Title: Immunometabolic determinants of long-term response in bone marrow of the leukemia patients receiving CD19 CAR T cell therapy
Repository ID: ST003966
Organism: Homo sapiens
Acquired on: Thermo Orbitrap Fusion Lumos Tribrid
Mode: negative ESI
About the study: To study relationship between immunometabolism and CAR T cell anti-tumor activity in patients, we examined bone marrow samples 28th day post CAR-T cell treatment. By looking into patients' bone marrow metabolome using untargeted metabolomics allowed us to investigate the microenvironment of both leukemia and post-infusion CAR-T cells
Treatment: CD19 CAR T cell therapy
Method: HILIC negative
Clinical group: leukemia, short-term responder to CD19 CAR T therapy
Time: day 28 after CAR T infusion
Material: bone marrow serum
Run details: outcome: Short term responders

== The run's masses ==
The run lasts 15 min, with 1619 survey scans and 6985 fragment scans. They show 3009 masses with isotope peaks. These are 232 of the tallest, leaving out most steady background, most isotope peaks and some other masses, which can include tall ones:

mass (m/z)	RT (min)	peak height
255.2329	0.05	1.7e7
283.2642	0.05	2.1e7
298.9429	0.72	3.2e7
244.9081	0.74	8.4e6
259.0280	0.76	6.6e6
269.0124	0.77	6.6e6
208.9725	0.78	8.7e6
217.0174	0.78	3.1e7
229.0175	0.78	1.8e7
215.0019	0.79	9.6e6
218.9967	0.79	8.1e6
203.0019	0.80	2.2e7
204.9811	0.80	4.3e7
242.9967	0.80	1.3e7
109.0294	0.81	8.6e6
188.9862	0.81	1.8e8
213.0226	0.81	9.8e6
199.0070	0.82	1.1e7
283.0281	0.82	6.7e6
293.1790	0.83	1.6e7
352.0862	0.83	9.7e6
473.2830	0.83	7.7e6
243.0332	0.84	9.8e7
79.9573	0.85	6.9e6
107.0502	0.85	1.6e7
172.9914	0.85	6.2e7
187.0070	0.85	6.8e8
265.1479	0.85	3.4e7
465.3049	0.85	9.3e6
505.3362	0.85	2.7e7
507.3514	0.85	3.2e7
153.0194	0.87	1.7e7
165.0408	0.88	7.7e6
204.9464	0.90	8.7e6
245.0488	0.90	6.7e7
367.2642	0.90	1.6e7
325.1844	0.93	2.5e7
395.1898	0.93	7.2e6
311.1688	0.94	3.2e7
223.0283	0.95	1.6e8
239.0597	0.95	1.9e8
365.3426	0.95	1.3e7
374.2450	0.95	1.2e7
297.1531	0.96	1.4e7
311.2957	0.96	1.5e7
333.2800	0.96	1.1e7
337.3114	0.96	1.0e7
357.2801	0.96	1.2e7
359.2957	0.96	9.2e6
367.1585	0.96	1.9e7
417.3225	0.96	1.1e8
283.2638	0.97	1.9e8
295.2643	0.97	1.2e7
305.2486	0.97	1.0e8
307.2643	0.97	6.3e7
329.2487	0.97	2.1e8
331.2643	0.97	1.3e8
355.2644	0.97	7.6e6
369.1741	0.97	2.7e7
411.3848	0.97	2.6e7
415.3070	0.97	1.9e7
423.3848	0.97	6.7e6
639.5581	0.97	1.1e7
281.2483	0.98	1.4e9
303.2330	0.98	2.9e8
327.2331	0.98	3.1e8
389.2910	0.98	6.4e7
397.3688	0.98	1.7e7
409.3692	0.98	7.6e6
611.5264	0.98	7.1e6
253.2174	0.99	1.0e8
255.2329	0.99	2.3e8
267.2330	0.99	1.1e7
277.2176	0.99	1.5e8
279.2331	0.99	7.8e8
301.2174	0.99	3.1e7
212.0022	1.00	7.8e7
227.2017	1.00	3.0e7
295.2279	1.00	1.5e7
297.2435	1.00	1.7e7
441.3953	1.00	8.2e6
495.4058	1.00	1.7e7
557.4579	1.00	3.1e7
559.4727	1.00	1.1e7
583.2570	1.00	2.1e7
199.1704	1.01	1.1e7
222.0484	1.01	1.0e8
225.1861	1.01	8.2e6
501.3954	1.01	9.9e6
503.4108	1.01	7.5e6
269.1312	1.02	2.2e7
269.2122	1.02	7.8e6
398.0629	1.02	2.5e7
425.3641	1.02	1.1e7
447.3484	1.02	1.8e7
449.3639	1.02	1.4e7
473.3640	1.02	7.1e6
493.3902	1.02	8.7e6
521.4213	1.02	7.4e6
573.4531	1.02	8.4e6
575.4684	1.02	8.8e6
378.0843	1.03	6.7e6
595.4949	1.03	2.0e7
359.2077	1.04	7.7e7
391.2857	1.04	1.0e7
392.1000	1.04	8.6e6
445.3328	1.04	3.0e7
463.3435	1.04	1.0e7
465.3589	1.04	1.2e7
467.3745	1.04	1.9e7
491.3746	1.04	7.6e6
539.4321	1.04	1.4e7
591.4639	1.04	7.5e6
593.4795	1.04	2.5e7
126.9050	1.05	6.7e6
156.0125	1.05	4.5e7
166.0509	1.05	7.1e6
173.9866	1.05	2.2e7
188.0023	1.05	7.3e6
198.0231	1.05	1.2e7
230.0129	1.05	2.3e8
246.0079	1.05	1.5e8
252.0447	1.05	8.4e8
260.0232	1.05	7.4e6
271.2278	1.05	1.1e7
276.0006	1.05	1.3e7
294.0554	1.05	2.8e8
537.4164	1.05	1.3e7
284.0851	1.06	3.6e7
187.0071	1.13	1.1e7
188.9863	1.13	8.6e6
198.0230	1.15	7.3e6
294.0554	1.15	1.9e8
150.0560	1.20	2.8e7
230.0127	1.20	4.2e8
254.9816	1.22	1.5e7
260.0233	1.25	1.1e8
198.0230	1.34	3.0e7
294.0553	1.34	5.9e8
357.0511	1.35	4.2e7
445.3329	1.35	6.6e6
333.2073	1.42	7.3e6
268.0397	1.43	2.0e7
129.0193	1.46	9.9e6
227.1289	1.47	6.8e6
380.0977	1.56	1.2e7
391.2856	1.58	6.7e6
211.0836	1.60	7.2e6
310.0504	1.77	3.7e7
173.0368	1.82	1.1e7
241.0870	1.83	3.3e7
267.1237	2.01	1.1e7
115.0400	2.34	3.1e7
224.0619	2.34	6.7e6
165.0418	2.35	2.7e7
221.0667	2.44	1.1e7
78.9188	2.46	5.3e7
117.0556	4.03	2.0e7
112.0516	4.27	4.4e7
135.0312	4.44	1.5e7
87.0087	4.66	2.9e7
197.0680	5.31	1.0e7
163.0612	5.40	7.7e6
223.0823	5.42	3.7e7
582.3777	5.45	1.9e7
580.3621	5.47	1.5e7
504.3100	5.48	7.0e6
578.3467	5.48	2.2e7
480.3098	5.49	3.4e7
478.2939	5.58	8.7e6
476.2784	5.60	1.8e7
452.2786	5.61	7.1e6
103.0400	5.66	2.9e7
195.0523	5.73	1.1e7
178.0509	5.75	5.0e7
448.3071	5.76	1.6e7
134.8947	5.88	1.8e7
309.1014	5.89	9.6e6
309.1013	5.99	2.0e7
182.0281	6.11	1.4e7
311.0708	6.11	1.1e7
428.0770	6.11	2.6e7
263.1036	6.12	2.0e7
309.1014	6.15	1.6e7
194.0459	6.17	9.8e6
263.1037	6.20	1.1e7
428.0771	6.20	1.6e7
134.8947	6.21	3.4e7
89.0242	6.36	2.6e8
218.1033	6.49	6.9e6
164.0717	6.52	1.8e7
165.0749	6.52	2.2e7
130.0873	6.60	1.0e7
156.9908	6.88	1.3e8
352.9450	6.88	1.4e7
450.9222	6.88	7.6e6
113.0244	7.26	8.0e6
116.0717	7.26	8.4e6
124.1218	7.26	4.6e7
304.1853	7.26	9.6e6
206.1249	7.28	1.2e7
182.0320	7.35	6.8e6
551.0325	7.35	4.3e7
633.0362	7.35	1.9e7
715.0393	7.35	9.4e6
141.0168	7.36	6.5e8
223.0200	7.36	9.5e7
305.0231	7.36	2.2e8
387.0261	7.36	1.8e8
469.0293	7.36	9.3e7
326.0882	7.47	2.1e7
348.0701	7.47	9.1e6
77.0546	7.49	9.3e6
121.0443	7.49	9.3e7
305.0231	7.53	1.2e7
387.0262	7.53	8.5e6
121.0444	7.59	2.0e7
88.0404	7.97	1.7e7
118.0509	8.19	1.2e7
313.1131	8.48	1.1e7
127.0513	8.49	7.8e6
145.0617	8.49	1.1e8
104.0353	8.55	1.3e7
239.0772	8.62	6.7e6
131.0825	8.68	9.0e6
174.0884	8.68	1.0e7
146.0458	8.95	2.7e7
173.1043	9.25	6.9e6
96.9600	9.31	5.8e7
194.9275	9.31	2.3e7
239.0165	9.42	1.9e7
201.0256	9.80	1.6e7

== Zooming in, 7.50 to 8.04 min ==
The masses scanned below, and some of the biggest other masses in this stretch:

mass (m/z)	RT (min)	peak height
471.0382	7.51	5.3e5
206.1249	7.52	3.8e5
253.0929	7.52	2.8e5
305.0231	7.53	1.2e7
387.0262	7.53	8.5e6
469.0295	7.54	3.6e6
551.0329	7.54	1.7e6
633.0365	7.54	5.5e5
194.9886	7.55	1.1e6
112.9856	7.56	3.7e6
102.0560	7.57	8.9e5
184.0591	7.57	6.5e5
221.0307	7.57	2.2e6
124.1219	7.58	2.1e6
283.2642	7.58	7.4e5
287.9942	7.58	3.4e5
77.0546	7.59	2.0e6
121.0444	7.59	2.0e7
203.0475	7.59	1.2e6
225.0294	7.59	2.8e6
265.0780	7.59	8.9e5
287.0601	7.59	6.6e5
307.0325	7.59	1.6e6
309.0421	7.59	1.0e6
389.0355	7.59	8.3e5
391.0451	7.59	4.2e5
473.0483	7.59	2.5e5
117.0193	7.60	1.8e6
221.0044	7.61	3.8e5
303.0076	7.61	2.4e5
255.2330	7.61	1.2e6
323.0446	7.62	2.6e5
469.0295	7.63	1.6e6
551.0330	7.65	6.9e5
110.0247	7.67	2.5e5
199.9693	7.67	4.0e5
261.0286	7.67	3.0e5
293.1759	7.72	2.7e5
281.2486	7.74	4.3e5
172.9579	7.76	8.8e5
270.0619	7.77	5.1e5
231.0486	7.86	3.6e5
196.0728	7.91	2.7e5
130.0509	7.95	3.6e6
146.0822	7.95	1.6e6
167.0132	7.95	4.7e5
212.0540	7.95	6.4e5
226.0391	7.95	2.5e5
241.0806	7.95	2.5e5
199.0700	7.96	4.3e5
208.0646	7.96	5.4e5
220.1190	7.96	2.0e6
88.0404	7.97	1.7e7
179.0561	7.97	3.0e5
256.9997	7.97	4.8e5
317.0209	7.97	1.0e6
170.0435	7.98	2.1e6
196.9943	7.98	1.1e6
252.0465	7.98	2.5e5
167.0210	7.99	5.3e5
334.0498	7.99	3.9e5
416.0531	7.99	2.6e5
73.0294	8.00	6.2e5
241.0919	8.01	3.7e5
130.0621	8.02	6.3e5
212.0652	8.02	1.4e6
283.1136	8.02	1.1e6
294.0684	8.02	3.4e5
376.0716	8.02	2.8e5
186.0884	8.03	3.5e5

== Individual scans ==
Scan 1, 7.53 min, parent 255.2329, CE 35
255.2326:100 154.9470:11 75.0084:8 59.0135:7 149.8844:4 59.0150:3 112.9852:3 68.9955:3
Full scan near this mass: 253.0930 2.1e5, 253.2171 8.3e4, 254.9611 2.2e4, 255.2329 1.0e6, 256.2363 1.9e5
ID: Tentative composition C16H31O2-. This scan alone may not settle the call.

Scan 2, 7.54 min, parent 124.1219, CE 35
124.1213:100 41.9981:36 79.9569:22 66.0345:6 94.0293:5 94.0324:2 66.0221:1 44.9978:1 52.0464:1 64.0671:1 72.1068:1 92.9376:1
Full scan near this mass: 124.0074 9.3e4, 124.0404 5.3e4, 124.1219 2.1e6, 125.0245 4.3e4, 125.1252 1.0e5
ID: Reads as inorganic or metal-containing ion. This scan alone may not settle the call.

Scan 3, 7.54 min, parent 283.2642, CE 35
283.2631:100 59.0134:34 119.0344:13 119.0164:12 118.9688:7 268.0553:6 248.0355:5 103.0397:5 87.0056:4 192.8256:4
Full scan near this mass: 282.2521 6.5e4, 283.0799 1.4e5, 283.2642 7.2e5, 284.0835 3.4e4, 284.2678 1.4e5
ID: Ion C18H35O2-, likely [M-H]- of C18H36O2; structure open.

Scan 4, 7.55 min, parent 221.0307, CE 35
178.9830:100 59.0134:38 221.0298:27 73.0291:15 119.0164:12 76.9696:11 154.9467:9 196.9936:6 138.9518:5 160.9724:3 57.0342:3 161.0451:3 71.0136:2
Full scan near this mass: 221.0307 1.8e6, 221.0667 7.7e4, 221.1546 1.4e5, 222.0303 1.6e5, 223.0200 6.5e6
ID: Neutral losses: C3H6 to 178.9830. Fragments with one fitting formula: 73.0291 C3H5O2-, 59.0134 C2H3O2-. Ranked ion formulas (unconfirmed): C8H13O3S2-, score 0.44.

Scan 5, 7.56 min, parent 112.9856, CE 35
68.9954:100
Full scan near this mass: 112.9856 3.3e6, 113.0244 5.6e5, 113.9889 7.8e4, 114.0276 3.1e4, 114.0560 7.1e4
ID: Tentatively Trifluoroacetic acid, O=C(O)C(F)(F)F or a related isomer (C2HF3O2, [M-H]-). Class: Carboxylic acids and derivatives.
Possible structures for C2HF3O2 [M-H]- (probability):
  0.49 Trifluoroacetic acid, O=C(O)C(F)(F)F
  0.51 none of these
Peaks:
  m/z 68.9954 CF3-

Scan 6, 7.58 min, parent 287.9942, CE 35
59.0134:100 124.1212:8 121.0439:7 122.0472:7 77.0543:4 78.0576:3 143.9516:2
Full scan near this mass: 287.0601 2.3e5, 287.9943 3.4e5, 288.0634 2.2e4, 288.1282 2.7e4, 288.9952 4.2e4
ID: Fragments with one fitting formula: 59.0134 C2H3O2-. Ranked ion formulas (unconfirmed): C8H8N3O5P2-, score 0.09.

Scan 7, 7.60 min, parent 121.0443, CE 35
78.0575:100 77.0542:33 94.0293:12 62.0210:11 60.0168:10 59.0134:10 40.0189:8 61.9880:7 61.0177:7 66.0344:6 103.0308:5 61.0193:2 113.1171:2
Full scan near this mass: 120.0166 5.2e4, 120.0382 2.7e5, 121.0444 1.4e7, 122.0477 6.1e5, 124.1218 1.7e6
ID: Neutral losses: CO2 to 77.0542.

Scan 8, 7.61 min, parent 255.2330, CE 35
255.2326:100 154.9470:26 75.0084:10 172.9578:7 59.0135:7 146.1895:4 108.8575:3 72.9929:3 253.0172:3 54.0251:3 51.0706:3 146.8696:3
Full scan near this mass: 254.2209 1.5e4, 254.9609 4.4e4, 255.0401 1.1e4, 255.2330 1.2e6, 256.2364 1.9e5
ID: Ion C16H31O2-, likely [M-H]- of C16H32O2; structure open.

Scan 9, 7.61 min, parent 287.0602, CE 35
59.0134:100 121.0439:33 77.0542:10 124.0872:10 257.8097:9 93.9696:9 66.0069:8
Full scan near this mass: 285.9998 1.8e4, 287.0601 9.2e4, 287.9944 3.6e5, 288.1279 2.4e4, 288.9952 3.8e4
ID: Fragments with one fitting formula: 59.0134 C2H3O2-.

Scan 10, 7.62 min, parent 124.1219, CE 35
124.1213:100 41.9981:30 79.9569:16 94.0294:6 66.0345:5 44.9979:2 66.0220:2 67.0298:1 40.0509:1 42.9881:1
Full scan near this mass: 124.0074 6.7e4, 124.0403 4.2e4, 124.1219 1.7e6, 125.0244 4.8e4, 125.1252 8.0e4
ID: Unknown.

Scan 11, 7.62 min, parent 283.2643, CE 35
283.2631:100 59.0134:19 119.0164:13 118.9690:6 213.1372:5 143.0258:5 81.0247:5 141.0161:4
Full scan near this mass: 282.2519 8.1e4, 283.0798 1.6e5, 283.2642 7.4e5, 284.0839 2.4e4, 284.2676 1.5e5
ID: Ion C18H35O2-, likely [M-H]- of C18H36O2; structure open.

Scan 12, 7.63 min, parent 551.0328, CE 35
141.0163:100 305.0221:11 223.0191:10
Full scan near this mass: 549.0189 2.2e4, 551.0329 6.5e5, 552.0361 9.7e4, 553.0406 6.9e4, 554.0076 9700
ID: Likely salt cluster ion: C14H21O14Na6-.

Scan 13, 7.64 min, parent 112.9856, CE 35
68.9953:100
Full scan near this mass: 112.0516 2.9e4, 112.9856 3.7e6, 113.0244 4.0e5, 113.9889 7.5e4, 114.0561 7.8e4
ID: Likely Trifluoroacetic acid, O=C(O)C(F)(F)F (C2HF3O2, [M-H]-).
Possible structures for C2HF3O2 [M-H]- (probability):
  0.76 Trifluoroacetic acid, O=C(O)C(F)(F)F
  0.24 none of these
Peaks:
  m/z 68.9953 CF3-

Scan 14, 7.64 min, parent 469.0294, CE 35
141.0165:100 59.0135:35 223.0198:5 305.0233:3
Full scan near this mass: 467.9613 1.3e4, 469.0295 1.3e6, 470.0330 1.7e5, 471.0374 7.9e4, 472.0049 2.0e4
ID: Likely salt cluster ion: C12H18O12Na5-.

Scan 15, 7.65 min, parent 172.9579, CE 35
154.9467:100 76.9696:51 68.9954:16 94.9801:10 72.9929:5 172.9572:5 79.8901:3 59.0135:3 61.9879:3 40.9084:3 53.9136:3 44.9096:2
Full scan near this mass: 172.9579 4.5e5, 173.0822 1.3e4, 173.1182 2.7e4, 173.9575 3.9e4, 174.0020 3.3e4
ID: Reads as inorganic or metal-containing ion.

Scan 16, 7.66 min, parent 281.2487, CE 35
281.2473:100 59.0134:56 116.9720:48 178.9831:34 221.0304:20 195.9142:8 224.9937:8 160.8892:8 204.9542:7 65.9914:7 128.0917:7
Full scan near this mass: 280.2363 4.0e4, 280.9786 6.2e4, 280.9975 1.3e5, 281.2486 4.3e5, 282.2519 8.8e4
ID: Probably FA 18:1, C18H34O2, as [M-H]-.

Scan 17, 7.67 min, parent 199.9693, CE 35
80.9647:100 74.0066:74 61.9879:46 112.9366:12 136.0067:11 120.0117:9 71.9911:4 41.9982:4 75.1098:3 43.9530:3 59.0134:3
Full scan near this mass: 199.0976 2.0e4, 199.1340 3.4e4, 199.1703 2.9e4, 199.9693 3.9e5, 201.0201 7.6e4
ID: C3H7NO5S2, [M-H]-: Cysteine-S-sulfate or an isomer (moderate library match). NC(CSS(=O)(=O)O)C(=O)O.
Peaks:
  m/z 136.0067 C3H6NO3S-
  m/z 120.0117 C3H6NO2S-
  m/z 112.9366 HO3S2-
  m/z 80.9647 HO3S-
  m/z 74.0066 C2H4NS-

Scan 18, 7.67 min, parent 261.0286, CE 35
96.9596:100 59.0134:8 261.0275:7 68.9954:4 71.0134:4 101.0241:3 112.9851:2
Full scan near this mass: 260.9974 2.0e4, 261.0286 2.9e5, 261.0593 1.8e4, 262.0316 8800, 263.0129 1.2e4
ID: Ion C6H13O9S-, likely [M-H]- of C6H14O9S; structure open. Class: Organic sulfuric acids and derivatives.
Possible structures for C6H14O9S [M-H]- (probability):
  0.11 O=S(=O)(O)OCC(O)C(O)C(O)C(O)CO (in silico)
  0.89 none of these
Peaks:
  m/z 261.0275 C6H13O9S- precursor
  m/z 96.9596 HO4S-
  m/z 71.0134 C3H3O2-
  m/z 59.0134 C2H3O2-

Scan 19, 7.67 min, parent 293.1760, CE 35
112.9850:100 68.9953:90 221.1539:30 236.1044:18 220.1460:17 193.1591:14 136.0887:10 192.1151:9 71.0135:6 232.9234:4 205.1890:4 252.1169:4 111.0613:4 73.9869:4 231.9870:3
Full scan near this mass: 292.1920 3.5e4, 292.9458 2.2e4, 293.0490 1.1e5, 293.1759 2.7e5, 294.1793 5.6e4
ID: Ion C17H25O4-, likely [M-H]- of C17H26O4; structure open. Some main peaks are unassigned, so the spectrum may be mixed.

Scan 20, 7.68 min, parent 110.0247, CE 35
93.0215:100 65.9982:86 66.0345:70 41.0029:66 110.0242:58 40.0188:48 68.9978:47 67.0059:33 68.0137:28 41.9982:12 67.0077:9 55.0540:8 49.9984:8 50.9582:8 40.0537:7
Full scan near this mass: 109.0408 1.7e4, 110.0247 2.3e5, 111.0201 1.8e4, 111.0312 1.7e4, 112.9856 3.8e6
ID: Ion C5H4NO2-, likely [M-H]- of C5H5NO2; structure open.
Possible structures for C5H5NO2 [M-H]- (probability):
  0.08 N-pyran-4-ylidenehydroxylamine, ON=c1ccocc1
  0.08 1-oxidopyridin-1-ium-3-ol, [O-][n+]1cccc(O)c1
  0.07 [O-][n+]1ccc(O)cc1 (in silico)
  0.06 2,4-dihydroxypyridine, O=c1cc(O)cc[nH]1
  0.04 4-hydroxyiminocyclopent-2-en-1-one, O=C1C=CC(=NO)C1
  0.67 none of these
Peaks:
  m/z 110.0242 C5H4NO2- precursor
  m/z 93.0215 C5H3NO-•
  m/z 68.9978 C3HO2-
  m/z 68.0137 C3H2NO-
  m/z 67.0059 C3HNO-•
  m/z 66.0345 C4H4N-
  m/z 65.9982 C3NO-
  m/z 41.9982 CNO-
  m/z 41.0029 C2HO-
  m/z 40.0188 C2H2N-

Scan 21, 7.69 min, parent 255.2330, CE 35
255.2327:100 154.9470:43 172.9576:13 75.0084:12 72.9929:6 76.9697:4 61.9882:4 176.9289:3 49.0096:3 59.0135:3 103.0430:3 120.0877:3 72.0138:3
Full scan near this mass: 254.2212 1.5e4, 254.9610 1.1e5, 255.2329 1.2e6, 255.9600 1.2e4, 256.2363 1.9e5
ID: Ion C16H31O2-, likely [M-H]- of C16H32O2; structure open.

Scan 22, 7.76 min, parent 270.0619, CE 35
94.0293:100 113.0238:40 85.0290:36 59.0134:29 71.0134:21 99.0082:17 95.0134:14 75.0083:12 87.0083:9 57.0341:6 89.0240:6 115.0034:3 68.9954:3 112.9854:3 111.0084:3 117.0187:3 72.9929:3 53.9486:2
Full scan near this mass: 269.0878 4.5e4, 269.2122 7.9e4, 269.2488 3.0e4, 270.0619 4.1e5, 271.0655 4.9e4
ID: Tentatively 3-hydroxypyridine glucuronide, O=C(O)C1OC(Oc2cccnc2)C(O)C(O)C1O or a related isomer (C11H13NO7, [M-H]-). Class: Organooxygen compounds.
Possible structures for C11H13NO7 [M-H]- (probability):
  0.41 3-hydroxypyridine glucuronide, O=C(O)C1OC(Oc2cccnc2)C(O)C(O)C1O
  0.59 none of these
Peaks:
  m/z 113.0238 C5H5O3-
  m/z 99.0082 C4H3O3-
  m/z 95.0134 C5H3O2-
  m/z 94.0293 C5H4NO-
  m/z 89.0240 C3H5O3-
  m/z 87.0083 C3H3O3-
  m/z 85.0290 C4H5O2-
  m/z 75.0083 C2H3O3-
  m/z 71.0134 C3H3O2-
  m/z 59.0134 C2H3O2-
  m/z 57.0341 C3H5O-

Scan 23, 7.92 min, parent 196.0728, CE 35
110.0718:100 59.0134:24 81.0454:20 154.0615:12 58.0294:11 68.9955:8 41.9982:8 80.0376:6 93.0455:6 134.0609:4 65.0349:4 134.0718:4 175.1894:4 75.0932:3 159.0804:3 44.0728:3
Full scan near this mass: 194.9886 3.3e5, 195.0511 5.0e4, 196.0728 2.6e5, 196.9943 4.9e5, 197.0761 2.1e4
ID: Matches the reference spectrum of N-Acetylhistidine. Formula C8H11N3O3, ion [M-H]-, structure CC(=O)NC(Cc1c[nH]cn1)C(=O)O.
Peaks:
  m/z 154.0615 C6H8N3O2-
  m/z 134.0718 C7H8N3-
  m/z 110.0718 C5H8N3-
  m/z 93.0455 C5H5N2-
  m/z 81.0454 C4H5N2-
  m/z 59.0134 C2H3O2- acetate or sugar cross-ring ion
  m/z 58.0294 C2H4NO-
  m/z 41.9982 CNO- cyanate

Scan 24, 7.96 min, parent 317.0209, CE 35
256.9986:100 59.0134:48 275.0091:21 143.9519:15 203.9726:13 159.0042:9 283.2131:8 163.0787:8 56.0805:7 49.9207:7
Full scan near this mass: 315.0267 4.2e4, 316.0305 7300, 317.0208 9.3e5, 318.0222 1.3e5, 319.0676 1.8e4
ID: Neutral losses: C2H2O to 275.0091, C2H4O2 to 256.9986. Ranked ion formulas (unconfirmed): C9H11N4O5P2-, score 0.71. If right, neutral C9H12N4O5P2, [M-H]-. Under C9H11N4O5P2-: assigned ions: 275.0091 C7H9N4O4P2-, 256.9986 C7H7N4O3P2-, 203.9726 C4H4N3O3P2-, 59.0134 C2H3O2-.

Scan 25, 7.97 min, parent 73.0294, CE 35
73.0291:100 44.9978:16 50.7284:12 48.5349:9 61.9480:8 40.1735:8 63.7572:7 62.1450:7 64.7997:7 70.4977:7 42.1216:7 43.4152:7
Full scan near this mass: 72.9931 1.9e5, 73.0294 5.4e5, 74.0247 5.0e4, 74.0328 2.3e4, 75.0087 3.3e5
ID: Ion formula C3H5O2-; adduct and structure open.

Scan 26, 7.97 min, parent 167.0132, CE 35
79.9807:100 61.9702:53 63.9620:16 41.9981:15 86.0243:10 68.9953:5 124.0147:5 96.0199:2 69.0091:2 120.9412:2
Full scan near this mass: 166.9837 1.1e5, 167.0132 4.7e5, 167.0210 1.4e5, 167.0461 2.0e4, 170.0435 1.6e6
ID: Ion C3H7N2O4S-, likely [M-H]- of C3H8N2O4S; structure open.
Possible structures for C3H8N2O4S [M-H]- (probability):
  0.18 3-Sulfamoylalanine, NC(CS(N)(=O)=O)C(=O)O
  0.82 none of these
Peaks:
  m/z 86.0243 C3H4NO2-
  m/z 41.9981 CNO-

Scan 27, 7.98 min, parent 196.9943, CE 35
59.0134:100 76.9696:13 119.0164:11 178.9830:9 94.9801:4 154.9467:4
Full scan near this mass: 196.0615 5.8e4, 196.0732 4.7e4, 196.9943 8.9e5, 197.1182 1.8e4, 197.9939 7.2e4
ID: Ranked ion formulas (unconfirmed): C5H9O4S2-, score 0.75. If right, neutral C5H10O4S2, [M-H]-. Under C5H9O4S2-: peaks explained: 178.9830 C5H7O3S2-, 119.0164 C4H7O2S-, 76.9696 CHO2S-, 59.0134 C2H3O2-.

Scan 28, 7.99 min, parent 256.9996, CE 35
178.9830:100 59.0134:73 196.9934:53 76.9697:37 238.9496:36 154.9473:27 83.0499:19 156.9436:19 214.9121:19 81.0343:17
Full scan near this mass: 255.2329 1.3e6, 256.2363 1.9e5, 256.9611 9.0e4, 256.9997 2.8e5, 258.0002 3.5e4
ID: Unassigned.

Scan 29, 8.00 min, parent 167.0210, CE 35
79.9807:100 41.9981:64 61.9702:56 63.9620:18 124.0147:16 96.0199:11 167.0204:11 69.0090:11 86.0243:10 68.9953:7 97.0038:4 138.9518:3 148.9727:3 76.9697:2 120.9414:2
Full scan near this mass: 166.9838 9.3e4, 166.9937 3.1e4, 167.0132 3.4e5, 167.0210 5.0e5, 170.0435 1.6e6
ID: Ion formula C5H3N4O3-; adduct and structure open. Some main peaks are unassigned, so the spectrum may be mixed. The spectrum may be mixed.

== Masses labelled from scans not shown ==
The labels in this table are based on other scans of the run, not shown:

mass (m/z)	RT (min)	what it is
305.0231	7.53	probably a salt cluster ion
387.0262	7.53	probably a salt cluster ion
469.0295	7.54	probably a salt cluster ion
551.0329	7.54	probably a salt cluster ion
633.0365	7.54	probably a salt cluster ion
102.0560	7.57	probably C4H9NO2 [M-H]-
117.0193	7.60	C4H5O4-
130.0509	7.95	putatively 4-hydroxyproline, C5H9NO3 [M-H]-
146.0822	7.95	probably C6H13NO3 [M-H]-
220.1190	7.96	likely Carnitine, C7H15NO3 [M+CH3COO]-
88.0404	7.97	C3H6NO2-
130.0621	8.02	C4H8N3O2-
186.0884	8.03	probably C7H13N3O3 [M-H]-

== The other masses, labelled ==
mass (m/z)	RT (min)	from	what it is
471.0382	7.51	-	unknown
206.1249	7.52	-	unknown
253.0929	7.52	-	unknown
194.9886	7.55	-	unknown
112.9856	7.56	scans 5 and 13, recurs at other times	likely Trifluoroacetic acid, C2HF3O2 [M-H]-, usually a lab contaminant (perhaps background, or a peak's tail)
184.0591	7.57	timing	probably [M-H+CH3COONa]- of the molecule that gives 102.0560 (C4H9NO2)
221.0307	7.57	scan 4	unknown
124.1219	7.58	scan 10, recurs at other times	unknown (perhaps background, or a peak's tail)
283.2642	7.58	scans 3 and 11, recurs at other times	probably C18H36O2 [M-H]- (perhaps background, or a peak's tail)
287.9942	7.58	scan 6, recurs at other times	unknown (perhaps background, or a peak's tail)
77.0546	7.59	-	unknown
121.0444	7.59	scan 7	unknown
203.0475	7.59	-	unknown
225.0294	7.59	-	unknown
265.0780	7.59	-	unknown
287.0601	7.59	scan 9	unknown
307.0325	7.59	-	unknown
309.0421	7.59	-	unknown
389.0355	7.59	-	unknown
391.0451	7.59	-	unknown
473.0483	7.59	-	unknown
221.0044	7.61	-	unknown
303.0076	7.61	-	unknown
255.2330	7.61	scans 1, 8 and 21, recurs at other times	probably C16H32O2 [M-H]- (perhaps background, or a peak's tail)
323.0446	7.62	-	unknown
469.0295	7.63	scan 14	probably a salt cluster ion
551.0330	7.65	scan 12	probably a salt cluster ion
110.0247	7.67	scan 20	probably C5H5NO2 [M-H]-
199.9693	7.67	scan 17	tentatively Cysteine-S-sulfate or an isomer, C3H7NO5S2 [M-H]-
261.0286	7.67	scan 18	probably C6H14O9S [M-H]-
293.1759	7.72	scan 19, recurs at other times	probably C17H26O4 [M-H]- (the spectrum may be mixed) (perhaps background, or a peak's tail)
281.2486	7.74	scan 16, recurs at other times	likely FA 18:1, C18H34O2 [M-H]- (perhaps background, or a peak's tail)
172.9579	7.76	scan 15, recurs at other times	probably an inorganic or metal-containing ion (perhaps background, or a peak's tail)
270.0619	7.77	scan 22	tentatively 3-hydroxypyridine glucuronide or an isomer, C11H13NO7 [M-H]-
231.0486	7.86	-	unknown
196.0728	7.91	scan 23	putatively N-Acetylhistidine, C8H11N3O3 [M-H]-
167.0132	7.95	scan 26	probably C3H8N2O4S [M-H]-
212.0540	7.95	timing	probably [M-H+CH3COONa]- of the molecule that gives 130.0509 (putatively 4-hydroxyproline)
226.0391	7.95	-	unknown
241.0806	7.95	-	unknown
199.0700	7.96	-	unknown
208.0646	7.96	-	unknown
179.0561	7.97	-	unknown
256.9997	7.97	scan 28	unknown
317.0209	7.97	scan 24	unknown
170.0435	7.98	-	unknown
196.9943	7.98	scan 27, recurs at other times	unknown (perhaps background, or a peak's tail)
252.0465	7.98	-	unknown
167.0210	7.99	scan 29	probably C5H3N4O3- (the spectrum may be mixed)
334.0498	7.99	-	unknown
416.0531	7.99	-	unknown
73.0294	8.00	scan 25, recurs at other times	probably C3H5O2- (perhaps background, or a peak's tail)
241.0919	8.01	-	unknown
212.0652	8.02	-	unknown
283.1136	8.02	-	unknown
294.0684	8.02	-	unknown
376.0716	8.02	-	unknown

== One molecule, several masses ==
- At 7.57 min, 2 masses probably come from one molecule, C4H9NO2: 102.0560 [M-H]- and 184.0591 [M-H+CH3COONa]-.
- At 7.95 min, 2 masses probably come from one molecule, putatively 4-hydroxyproline (C5H9NO3): 130.0509 [M-H]- and 212.0540 [M-H+CH3COONa]-.